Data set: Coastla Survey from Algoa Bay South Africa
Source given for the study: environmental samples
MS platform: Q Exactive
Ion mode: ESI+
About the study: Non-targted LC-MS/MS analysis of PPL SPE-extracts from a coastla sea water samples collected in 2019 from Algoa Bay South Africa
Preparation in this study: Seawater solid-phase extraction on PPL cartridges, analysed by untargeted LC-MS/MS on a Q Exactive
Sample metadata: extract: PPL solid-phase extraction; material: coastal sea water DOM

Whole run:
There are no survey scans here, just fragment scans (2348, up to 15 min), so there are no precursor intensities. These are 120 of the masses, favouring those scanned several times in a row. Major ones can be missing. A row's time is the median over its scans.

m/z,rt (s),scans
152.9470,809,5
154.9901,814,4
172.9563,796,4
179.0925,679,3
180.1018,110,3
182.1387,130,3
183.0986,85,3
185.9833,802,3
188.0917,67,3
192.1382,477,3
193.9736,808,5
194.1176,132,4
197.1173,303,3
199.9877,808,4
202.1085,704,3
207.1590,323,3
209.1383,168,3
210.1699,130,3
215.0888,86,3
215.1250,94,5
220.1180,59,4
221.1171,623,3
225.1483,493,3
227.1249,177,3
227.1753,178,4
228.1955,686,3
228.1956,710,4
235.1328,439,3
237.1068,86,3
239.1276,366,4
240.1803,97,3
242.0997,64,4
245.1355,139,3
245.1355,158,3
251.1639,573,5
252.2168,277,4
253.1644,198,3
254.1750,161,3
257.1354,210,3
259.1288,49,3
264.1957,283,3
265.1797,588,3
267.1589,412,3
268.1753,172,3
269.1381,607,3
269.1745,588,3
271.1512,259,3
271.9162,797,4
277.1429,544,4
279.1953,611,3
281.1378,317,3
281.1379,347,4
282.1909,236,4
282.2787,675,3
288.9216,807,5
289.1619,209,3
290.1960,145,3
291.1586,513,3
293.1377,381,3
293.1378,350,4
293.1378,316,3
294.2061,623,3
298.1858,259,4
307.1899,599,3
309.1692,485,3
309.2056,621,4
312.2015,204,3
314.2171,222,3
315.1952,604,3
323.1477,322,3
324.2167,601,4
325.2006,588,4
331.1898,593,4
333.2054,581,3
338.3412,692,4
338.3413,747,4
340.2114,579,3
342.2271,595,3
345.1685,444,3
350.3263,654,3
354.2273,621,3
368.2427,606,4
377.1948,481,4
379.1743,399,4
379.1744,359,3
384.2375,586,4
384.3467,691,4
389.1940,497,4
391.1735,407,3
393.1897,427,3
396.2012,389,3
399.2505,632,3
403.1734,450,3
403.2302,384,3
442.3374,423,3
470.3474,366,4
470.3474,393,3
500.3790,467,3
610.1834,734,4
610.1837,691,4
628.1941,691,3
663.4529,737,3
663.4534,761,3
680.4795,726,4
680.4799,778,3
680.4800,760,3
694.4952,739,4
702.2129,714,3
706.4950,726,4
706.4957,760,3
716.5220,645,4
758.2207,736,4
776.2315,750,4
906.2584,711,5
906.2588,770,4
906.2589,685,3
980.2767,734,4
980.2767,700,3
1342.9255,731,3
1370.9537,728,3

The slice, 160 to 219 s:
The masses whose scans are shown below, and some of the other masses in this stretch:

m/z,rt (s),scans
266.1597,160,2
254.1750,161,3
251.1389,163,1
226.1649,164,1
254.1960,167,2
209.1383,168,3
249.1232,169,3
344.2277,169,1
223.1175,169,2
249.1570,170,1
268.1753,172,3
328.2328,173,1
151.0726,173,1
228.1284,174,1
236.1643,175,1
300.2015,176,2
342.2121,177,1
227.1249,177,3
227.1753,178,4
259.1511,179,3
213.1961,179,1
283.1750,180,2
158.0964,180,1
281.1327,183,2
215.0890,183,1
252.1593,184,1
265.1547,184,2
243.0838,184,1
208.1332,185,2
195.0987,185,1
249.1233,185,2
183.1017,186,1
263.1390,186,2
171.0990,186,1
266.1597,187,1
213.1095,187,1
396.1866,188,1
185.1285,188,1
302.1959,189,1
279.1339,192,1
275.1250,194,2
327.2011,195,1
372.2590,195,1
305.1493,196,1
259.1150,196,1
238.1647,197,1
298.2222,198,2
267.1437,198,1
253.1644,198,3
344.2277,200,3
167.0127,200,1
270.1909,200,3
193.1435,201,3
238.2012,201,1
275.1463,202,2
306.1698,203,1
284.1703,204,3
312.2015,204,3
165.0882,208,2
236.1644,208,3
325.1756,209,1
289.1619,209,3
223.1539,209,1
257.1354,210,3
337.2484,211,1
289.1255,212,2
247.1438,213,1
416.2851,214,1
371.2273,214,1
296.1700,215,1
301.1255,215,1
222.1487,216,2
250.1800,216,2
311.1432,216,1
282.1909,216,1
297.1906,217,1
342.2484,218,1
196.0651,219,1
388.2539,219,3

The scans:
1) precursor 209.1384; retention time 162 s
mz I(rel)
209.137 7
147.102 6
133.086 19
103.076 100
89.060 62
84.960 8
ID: The ion is C9H21O5+.
Fragment ions:
209.137 = C9H21O5+ (precursor)
147.102 = C7H15O3+
103.076 = C5H11O2+
89.060 = C4H9O2+

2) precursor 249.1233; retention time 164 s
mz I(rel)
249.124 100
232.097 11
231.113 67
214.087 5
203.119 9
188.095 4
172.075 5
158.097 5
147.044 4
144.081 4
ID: The ion is C13H17N2O3+.
Fragment ions:
249.124 = C13H17N2O3+ (precursor)
232.097 = C13H14NO3+
231.113 = C13H15N2O2+
214.087 = C13H12NO2+
172.075 = C11H10NO+
158.097 = C11H12N+
147.044 = C9H7O2+
144.081 = C10H10N+

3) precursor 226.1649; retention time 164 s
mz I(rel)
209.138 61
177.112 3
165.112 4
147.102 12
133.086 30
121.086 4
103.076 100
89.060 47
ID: [M+NH4]+ of C9H20O5, probably COCCOCCOCCOCCO.
Fragment ions:
209.138 = C9H21O5+
165.112 = C7H17O4+
147.102 = C7H15O3+ (*CCOCCOCCOC)
103.076 = C5H11O2+ (*CCOCCOC)
89.060 = C4H9O2+
Chance of each structure for C9H20O5 [M+NH4]+:
0.81 COCCOCCOCCOCCO
0.19 other

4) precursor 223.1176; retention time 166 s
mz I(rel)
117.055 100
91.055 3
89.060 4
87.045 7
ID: C9H19O6+; most likely C9H18O6 as [M+H]+. No structure assigned. Class: Carboxylic acids and derivatives.
Fragment ions:
117.055 = C5H9O3+
89.060 = C4H9O2+
87.045 = C4H7O2+
Chance of each structure for C9H18O6 [M+H]+:
0.22 methyl 2-[2-[2-(2-hydroxyethoxy)ethoxy]ethoxy]acetate, COC(=O)COCCOCCOCCO
0.12 2-[2-(2-hydroxyethoxy)ethoxy]ethyl 2-methoxyacetate, COCC(=O)OCCOCCOCCO
0.66 other

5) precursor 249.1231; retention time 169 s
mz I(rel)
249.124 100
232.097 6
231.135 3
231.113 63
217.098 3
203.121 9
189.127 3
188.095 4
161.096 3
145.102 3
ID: The ion is C13H17N2O3+.
Fragment ions:
249.124 = C13H17N2O3+ (precursor)
232.097 = C13H14NO3+
231.113 = C13H15N2O2+
217.098 = C12H13N2O2+
161.096 = C11H13O+
145.102 = C11H13+
Chance of each structure for C13H16N2O3 [M+H]+:
0.07 CC1=C(N2CC2)C(=O)C(CCO)=C(N2CC2)C1=O
0.07 Cc1c(CO)c2c(n1C)C(=O)C=C(N(C)C)C2=O
0.86 other

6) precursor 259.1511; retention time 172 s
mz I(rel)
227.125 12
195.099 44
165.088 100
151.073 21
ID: C9H19N6O3+; most likely C9H18N6O3 as [M+H]+. No structure assigned.
Fragment ions:
227.125 = C8H15N6O2+
195.099 = C7H11N6O+
165.088 = C6H9N6+
Chance of each structure for C9H18N6O3 [M+H]+:
0.45 COCNc1nc(NCOC)nc(NCOC)n1
0.24 COCNc1nc(N)nc(N(COC)COC)n1
0.31 other

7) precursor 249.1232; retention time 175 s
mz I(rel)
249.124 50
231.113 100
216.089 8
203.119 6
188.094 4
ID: C13H17N2O3+; most likely C13H16N2O3 as [M+H]+. No structure assigned.
Fragment ions:
249.124 = C13H17N2O3+ (precursor)
231.113 = C13H15N2O2+
203.119 = C12H15N2O+

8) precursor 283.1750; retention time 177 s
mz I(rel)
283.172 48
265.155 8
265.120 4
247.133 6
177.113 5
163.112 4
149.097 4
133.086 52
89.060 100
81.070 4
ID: [M+H]+ of C12H26O7, probably Hexaethylene glycol, OCCOCCOCCOCCOCCOCCO.
Fragment ions:
177.113 = C8H17O4+ (*CCOCCOCCOCCO)
163.112 = C11H15O+
149.097 = C10H13O+
89.060 = C4H9O2+ (*CCOCCO)
Chance of each structure for C12H26O7 [M+H]+:
0.79 Hexaethylene glycol, OCCOCCOCCOCCOCCOCCO
0.21 other

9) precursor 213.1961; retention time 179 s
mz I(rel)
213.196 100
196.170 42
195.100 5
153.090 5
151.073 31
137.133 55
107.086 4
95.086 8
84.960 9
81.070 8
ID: Best ion formula, uncertain: C12H25N2O+.
Fragment ions:
213.196 = C12H25N2O+ (precursor)
196.170 = C12H22NO+
137.133 = C10H17+
107.086 = C8H11+
95.086 = C7H11+
81.070 = C6H9+

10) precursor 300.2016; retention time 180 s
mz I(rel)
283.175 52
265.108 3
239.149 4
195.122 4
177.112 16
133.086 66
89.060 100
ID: Appears at about the same time as scan 8, and together they fit one molecule, C12H26O7, as [M+H]+ there and [M+NH4]+ here. [M+NH4]+ of C12H26O7: Hexaethylene glycol, OCCOCCOCCOCCOCCOCCO. Class: Organooxygen compounds.
Fragment ions:
283.175 = C12H27O7+
239.149 = C10H23O6+ (*OCCOCCOCCOCCOCCO)
89.060 = C4H9O2+ (*CCOCCO)
Chance of each structure for C12H26O7 [M+NH4]+:
0.94 Hexaethylene glycol, OCCOCCOCCOCCOCCOCCO
0.06 other

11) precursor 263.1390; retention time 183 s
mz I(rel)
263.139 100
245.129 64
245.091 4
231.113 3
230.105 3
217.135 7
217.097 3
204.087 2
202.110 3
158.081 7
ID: The ion is C14H19N2O3+.
Fragment ions:
263.139 = C14H19N2O3+ (precursor)
245.129 = C14H17N2O2+
231.113 = C13H15N2O2+
158.081 = C7H12NO3+

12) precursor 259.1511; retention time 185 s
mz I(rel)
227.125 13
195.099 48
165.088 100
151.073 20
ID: C9H19N6O3+; most likely C9H18N6O3 as [M+H]+. No structure assigned.
Fragment ions:
227.125 = C8H15N6O2+
195.099 = C7H11N6O+
165.088 = C6H9N6+
Chance of each structure for C9H18N6O3 [M+H]+:
0.45 COCNc1nc(NCOC)nc(NCOC)n1
0.24 COCNc1nc(N)nc(N(COC)COC)n1
0.31 other

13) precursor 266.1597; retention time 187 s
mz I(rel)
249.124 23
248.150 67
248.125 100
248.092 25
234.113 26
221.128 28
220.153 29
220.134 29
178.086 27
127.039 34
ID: Best ion formula, uncertain: C11H24NO6+.
Fragment ions:
248.150 = C11H22NO5+
178.086 = C10H12NO2+
127.039 = C6H7O3+

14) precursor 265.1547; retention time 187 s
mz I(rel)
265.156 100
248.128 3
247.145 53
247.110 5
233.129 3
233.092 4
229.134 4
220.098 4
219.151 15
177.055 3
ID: The ion is C14H21N2O3+.
Fragment ions:
265.156 = C14H21N2O3+ (precursor)
248.128 = C14H18NO3+
247.145 = C14H19N2O2+
233.129 = C13H17N2O2+
229.134 = C14H17N2O+
220.098 = C12H14NO3+
177.055 = C10H9O3+

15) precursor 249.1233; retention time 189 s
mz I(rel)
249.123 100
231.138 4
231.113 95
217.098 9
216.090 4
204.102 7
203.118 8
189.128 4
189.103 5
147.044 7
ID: The ion is C13H17N2O3+.
Fragment ions:
249.123 = C13H17N2O3+ (precursor)
231.113 = C13H15N2O2+
217.098 = C12H13N2O2+
204.102 = C12H14NO2+
203.118 = C12H15N2O+
189.103 = C11H13N2O+
147.044 = C9H7O2+

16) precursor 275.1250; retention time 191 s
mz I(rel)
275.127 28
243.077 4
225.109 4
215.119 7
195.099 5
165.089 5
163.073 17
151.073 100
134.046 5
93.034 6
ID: Small ions: 93.034 C6H5O+.

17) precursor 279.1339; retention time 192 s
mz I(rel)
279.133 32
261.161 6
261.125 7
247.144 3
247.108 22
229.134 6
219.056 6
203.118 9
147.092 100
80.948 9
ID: [M+H]+ of C14H18N2O4; best candidate, uncertain: alpha-ribazole, Cc1cc2ncn(C3OC(CO)C(O)C3O)c2cc1C.
Fragment ions:
279.133 = C14H19N2O4+ (precursor)
247.108 = C13H15N2O3+
203.118 = C12H15N2O+
147.092 = C9H11N2+
Chance of each structure for C14H18N2O4 [M+H]+:
0.68 alpha-ribazole, Cc1cc2ncn(C3OC(CO)C(O)C3O)c2cc1C
0.32 other

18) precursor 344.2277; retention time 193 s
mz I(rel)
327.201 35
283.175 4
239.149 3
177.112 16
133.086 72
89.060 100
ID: [M+NH4]+ of C14H30O8: heptaethylene glycol, OCCOCCOCCOCCOCCOCCOCCO.
Fragment ions:
327.201 = C14H31O8+
177.112 = C8H17O4+ (*CCOCCOCCOCCO)
89.060 = C4H9O2+ (*CCOCCO)
Chance of each structure for C14H30O8 [M+NH4]+:
0.96 heptaethylene glycol, OCCOCCOCCOCCOCCOCCOCCO
0.04 other

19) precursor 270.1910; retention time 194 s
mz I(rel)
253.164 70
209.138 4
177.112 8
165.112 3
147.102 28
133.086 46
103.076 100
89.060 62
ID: [M+NH4]+ of C11H24O6: 2,5,8,11,14-Pentaoxahexadecan-16-ol, COCCOCCOCCOCCOCCO.
Fragment ions:
253.164 = C11H25O6+
177.112 = C8H17O4+
147.102 = C7H15O3+ (*CCOCCOCCOC)
103.076 = C5H11O2+ (*CCOCCOC)
89.060 = C4H9O2+
Chance of each structure for C11H24O6 [M+NH4]+:
0.95 2,5,8,11,14-Pentaoxahexadecan-16-ol, COCCOCCOCCOCCOCCO
0.05 other

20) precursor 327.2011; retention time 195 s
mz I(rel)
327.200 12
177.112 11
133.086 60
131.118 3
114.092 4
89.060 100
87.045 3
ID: Appears at about the same time as scan 18, and the two masses fit one molecule, C14H30O8, as [M+NH4]+ there and [M+H]+ here. Tentatively heptaethylene glycol, OCCOCCOCCOCCOCCOCCOCCO or a related isomer (C14H30O8, [M+H]+).
Fragment ions:
327.200 = C14H31O8+ (precursor)
177.112 = C8H17O4+
89.060 = C4H9O2+
Chance of each structure for C14H30O8 [M+H]+:
0.13 heptaethylene glycol, OCCOCCOCCOCCOCCOCCOCCO
0.87 other

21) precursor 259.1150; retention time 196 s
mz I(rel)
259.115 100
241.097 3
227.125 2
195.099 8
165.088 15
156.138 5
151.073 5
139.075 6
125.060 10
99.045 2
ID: Mass differences fit CH2O2 + H2O to 195.099.

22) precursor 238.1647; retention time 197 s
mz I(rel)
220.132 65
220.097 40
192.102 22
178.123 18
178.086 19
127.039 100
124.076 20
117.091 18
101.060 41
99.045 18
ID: Best ion formula, uncertain: C10H24NO5+. Another ion of the same compound would help confirm this.
Fragment ions:
127.039 = C6H7O3+
124.076 = C7H10NO+
117.091 = C6H13O2+
101.060 = C5H9O2+
99.045 = C5H7O2+

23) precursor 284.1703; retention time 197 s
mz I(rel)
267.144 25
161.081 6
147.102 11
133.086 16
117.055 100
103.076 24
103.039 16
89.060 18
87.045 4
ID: C11H26NO7+; most likely C11H22O7 as [M+NH4]+. No structure assigned.
Fragment ions:
267.144 = C11H23O7+
147.102 = C7H15O3+
117.055 = C5H9O3+
103.076 = C5H11O2+
103.039 = C4H7O3+
89.060 = C4H9O2+
87.045 = C4H7O2+

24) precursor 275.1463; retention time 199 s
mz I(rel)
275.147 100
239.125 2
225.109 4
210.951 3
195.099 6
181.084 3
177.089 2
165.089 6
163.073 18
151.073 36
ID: Comes out with scan 19, and the two masses fit one molecule, C11H24O6, as [M+NH4]+ there and [M+Na]+ here. Tentatively 2,5,8,11,14-Pentaoxahexadecan-16-ol, COCCOCCOCCOCCOCCO or a related isomer (C11H24O6, [M+Na]+). Another ion of the same compound would help confirm this.

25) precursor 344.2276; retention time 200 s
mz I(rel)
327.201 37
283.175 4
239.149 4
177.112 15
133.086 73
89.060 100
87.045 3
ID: [M+NH4]+ of C14H30O8: heptaethylene glycol, OCCOCCOCCOCCOCCOCCOCCO.
Fragment ions:
327.201 = C14H31O8+
177.112 = C8H17O4+ (*CCOCCOCCOCCO)
89.060 = C4H9O2+ (*CCOCCO)
Chance of each structure for C14H30O8 [M+NH4]+:
0.96 heptaethylene glycol, OCCOCCOCCOCCOCCOCCOCCO
0.04 other

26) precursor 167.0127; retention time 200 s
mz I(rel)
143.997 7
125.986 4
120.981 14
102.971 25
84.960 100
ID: Likely inorganic or metal-containing ion.

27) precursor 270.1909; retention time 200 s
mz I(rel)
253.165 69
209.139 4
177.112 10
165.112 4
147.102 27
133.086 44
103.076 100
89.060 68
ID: [M+NH4]+ of C11H24O6: 2,5,8,11,14-Pentaoxahexadecan-16-ol, COCCOCCOCCOCCOCCO. Class: Organooxygen compounds.
Fragment ions:
253.165 = C11H25O6+
177.112 = C8H17O4+
147.102 = C7H15O3+ (*CCOCCOCCOC)
103.076 = C5H11O2+ (*CCOCCOC)
89.060 = C4H9O2+
Chance of each structure for C11H24O6 [M+NH4]+:
0.95 2,5,8,11,14-Pentaoxahexadecan-16-ol, COCCOCCOCCOCCOCCO
0.05 other

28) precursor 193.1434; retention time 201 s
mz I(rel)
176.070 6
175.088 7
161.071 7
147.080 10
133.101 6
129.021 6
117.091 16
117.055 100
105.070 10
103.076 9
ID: Best ion formula, uncertain: C9H21O4+. Some main peaks are unassigned, so the spectrum may be mixed.

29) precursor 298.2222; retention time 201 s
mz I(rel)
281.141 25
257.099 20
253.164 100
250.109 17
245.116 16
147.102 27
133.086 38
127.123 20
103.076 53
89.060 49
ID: C13H32NO6+; most likely C13H28O6 as [M+NH4]+. No structure assigned. This scan alone may not settle the call.
Fragment ions:
253.164 = C11H25O6+
147.102 = C7H15O3+
103.076 = C5H11O2+
89.060 = C4H9O2+

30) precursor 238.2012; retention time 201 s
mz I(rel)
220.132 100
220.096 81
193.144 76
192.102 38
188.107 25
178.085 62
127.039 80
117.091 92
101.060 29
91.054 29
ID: Best ion formula, uncertain: C11H28NO4+. The call may need more than this one scan.

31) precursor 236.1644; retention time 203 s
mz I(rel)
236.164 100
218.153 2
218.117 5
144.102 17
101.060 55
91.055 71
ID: The ion is C14H22NO2+.
Fragment ions:
236.164 = C14H22NO2+ (precursor)
144.102 = C7H14NO2+
101.060 = C5H9O2+
91.055 = C7H7+
Chance of each structure:
0.24 benzyl-(4-methoxy-4-oxobutyl)-dimethylazanium, COC(=O)CCC[N+](C)(C)Cc1ccccc1 as [M]+
0.05 5-(1-phenylpropan-2-ylamino)pentanoic acid, CC(Cc1ccccc1)NCCCCC(=O)O as [M+H]+
0.71 other

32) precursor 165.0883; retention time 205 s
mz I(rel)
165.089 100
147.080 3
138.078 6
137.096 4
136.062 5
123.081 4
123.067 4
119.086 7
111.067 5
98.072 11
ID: Best ion formula, uncertain: C6H9N6+.

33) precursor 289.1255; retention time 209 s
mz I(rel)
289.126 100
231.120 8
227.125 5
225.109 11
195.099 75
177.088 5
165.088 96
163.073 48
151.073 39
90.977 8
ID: C11H22NaO7+; most likely C11H22O7 as [M+Na]+. No structure assigned. Another ion of the same compound would help confirm this.
Fragment ions:
289.126 = C11H22NaO7+ (precursor)
231.120 = C9H20NaO5+
227.125 = C10H20NaO4+
225.109 = C10H18NaO4+
195.099 = C9H16NaO3+
165.088 = C8H14NaO2+
151.073 = C7H12NaO2+

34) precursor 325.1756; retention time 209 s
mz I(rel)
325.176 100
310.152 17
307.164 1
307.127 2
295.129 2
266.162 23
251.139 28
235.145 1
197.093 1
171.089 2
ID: C16H25N2O5+; most likely C16H24N2O5 as [M+H]+. No structure assigned. This scan alone may not settle the call.
Fragment ions:
325.176 = C16H25N2O5+ (precursor)
310.152 = C15H22N2O5+•
295.129 = C14H19N2O5+
266.162 = C14H22N2O3+•
251.139 = C13H19N2O3+
235.145 = C13H19N2O2+
197.093 = C9H13N2O3+
Chance of each structure for C16H24N2O5 [M+H]+:
0.12 COC1=C(NC2=CCCCC2)CC(O)(CO)CC1=NCC(=O)O (in silico)
0.88 other

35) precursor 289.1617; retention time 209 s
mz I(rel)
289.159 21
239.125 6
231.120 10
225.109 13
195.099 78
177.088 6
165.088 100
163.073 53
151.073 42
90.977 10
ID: C10H21N6O4+; most likely C10H20N6O4 as [M+H]+. No structure assigned.
Fragment ions:
289.159 = C10H21N6O4+ (precursor)
239.125 = C9H15N6O2+
231.120 = C7H15N6O3+
225.109 = C8H13N6O2+
195.099 = C7H11N6O+
165.088 = C5H13N2O4+
163.073 = C5H11N2O4+
Chance of each structure for C10H20N6O4 [M+H]+:
0.33 COCNc1nc(NCOC)nc(N(CO)COC)n1
0.23 COCN(CO)c1nc(N)nc(N(COC)COC)n1
0.44 other

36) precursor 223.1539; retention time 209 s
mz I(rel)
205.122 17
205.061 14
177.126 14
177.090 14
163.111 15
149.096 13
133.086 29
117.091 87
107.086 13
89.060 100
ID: Small ions: 117.091 C6H13O2+, 89.060 C4H9O2+. Ranked ion formulas (unconfirmed): C10H23O5+ 0.46.

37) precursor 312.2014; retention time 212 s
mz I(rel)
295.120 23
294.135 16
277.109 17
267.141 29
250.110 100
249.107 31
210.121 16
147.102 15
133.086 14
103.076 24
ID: The ion is C13H30NO7+. This scan alone may not settle the call. Some main peaks are unassigned, so the spectrum may be mixed.

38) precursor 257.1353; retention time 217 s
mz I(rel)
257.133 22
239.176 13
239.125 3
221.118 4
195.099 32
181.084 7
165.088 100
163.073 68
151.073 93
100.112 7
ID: Best ion formula, uncertain: C9H17N6O3+.
Fragment ions:
195.099 = C7H11N6O+
181.084 = C6H9N6O+
165.088 = C6H9N6+
163.073 = C6H7N6+
100.112 = C6H14N+
Chance of each structure for C9H16N6O3 [M+H]+:
0.11 COCNc1nc(NCC=O)nc(NCOC)n1
0.05 N-[4,6-bis(methoxymethylamino)-1,3,5-triazin-2-yl]acetamide, COCNc1nc(NCOC)nc(NC(C)=O)n1
0.84 other

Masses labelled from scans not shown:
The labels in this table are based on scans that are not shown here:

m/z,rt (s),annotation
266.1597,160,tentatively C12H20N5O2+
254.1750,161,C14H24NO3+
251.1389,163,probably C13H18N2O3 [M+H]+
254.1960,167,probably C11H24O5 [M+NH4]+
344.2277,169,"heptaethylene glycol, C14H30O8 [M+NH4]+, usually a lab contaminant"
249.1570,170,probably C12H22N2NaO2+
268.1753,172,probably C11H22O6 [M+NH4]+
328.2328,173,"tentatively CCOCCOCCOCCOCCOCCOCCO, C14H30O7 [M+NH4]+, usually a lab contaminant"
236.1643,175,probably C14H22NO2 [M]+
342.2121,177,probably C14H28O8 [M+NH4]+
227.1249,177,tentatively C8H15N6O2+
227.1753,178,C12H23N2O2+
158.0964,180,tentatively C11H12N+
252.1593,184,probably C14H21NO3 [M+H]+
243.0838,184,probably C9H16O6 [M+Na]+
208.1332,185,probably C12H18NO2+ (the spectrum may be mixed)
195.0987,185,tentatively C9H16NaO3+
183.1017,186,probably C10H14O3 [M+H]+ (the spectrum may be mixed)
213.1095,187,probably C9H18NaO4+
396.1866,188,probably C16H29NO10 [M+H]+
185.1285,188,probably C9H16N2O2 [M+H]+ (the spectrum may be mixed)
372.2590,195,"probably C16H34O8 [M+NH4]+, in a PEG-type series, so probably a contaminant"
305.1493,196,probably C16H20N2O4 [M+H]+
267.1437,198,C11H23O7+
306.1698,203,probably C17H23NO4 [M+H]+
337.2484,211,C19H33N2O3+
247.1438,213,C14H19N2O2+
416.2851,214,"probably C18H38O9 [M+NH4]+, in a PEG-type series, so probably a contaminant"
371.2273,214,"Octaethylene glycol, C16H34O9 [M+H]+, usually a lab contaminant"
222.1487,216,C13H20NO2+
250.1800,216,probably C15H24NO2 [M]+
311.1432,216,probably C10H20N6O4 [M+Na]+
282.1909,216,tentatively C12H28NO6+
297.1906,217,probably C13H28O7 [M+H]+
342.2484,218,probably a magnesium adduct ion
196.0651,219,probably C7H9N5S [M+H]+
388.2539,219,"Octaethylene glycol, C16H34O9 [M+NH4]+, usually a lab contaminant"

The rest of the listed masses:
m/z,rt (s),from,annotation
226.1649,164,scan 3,"likely COCCOCCOCCOCCO, C9H20O5 [M+NH4]+, usually a lab contaminant"
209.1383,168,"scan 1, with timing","probably [M+H]+ of the molecule that gives 226.1649 (likely COCCOCCOCCOCCO), usually a lab contaminant"
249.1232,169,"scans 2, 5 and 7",probably C13H16N2O3 [M+H]+
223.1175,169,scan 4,probably C9H18O6 [M+H]+
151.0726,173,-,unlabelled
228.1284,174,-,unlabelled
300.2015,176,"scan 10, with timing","probably [M+NH4]+ of the molecule that gives 283.1750 (likely Hexaethylene glycol), usually a lab contaminant"
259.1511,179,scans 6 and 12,probably C9H18N6O3 [M+H]+
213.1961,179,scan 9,tentatively C12H25N2O+
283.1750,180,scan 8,"likely Hexaethylene glycol, C12H26O7 [M+H]+, usually a lab contaminant"
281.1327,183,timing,probably [M+Na]+ of the molecule that gives 259.1511 (C9H18N6O3)
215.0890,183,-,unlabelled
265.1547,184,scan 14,C14H21N2O3+
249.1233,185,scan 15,C13H17N2O3+
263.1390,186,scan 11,C14H19N2O3+
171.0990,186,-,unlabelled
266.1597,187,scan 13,tentatively C11H24NO6+
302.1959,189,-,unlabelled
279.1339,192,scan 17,"tentatively alpha-ribazole, C14H18N2O4 [M+H]+"
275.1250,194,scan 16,unlabelled
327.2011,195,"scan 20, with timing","probably [M+H]+ of the molecule that gives 344.2277 (heptaethylene glycol), usually a lab contaminant"
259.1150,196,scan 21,unlabelled
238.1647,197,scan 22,tentatively C10H24NO5+
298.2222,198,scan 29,probably C13H28O6 [M+NH4]+
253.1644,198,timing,"probably [M+H]+ of the molecule that gives 270.1909 (2,5,8,11,14-Pentaoxahexadecan-16-ol), usually a lab contaminant"
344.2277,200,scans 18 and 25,"heptaethylene glycol, C14H30O8 [M+NH4]+, usually a lab contaminant"
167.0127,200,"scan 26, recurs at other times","probably an inorganic or metal-containing ion (perhaps background, or a peak's tail)"
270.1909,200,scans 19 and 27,"2,5,8,11,14-Pentaoxahexadecan-16-ol, C11H24O6 [M+NH4]+, usually a lab contaminant"
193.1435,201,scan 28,tentatively C9H21O4+ (the spectrum may be mixed)
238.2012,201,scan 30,tentatively C11H28NO4+
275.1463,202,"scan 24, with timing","probably [M+Na]+ of the molecule that gives 270.1909 (2,5,8,11,14-Pentaoxahexadecan-16-ol), usually a lab contaminant"
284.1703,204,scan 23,probably C11H22O7 [M+NH4]+
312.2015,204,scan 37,probably C13H30NO7+ (the spectrum may be mixed)
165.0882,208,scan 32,tentatively C6H9N6+
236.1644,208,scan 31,C14H22NO2+
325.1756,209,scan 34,probably C16H24N2O5 [M+H]+
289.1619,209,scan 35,probably C10H20N6O4 [M+H]+
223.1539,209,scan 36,unlabelled
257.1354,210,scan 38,tentatively C9H17N6O3+
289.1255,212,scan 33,probably C11H22O7 [M+Na]+
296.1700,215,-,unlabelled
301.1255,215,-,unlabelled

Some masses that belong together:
- At 164 s, 2 masses probably come from one molecule, likely COCCOCCOCCOCCO (C9H20O5), usually a lab contaminant: 226.1649 [M+NH4]+ and 209.1383 [M+H]+.
- At 179 s, 2 masses probably come from one molecule, C9H18N6O3: 259.1511 [M+H]+ and 281.1327 [M+Na]+.
- At 180 s, 2 masses probably come from one molecule, likely Hexaethylene glycol (C12H26O7), usually a lab contaminant: 283.1750 [M+H]+ and 300.2015 [M+NH4]+.
- At 200 s, 2 masses probably come from one molecule, heptaethylene glycol (C14H30O8), usually a lab contaminant: 344.2277 [M+NH4]+ and 327.2011 [M+H]+.
- At 200 s, 3 masses probably come from one molecule, 2,5,8,11,14-Pentaoxahexadecan-16-ol (C11H24O6), usually a lab contaminant: 270.1909 [M+NH4]+, 253.1644 [M+H]+ and 275.1463 [M+Na]+.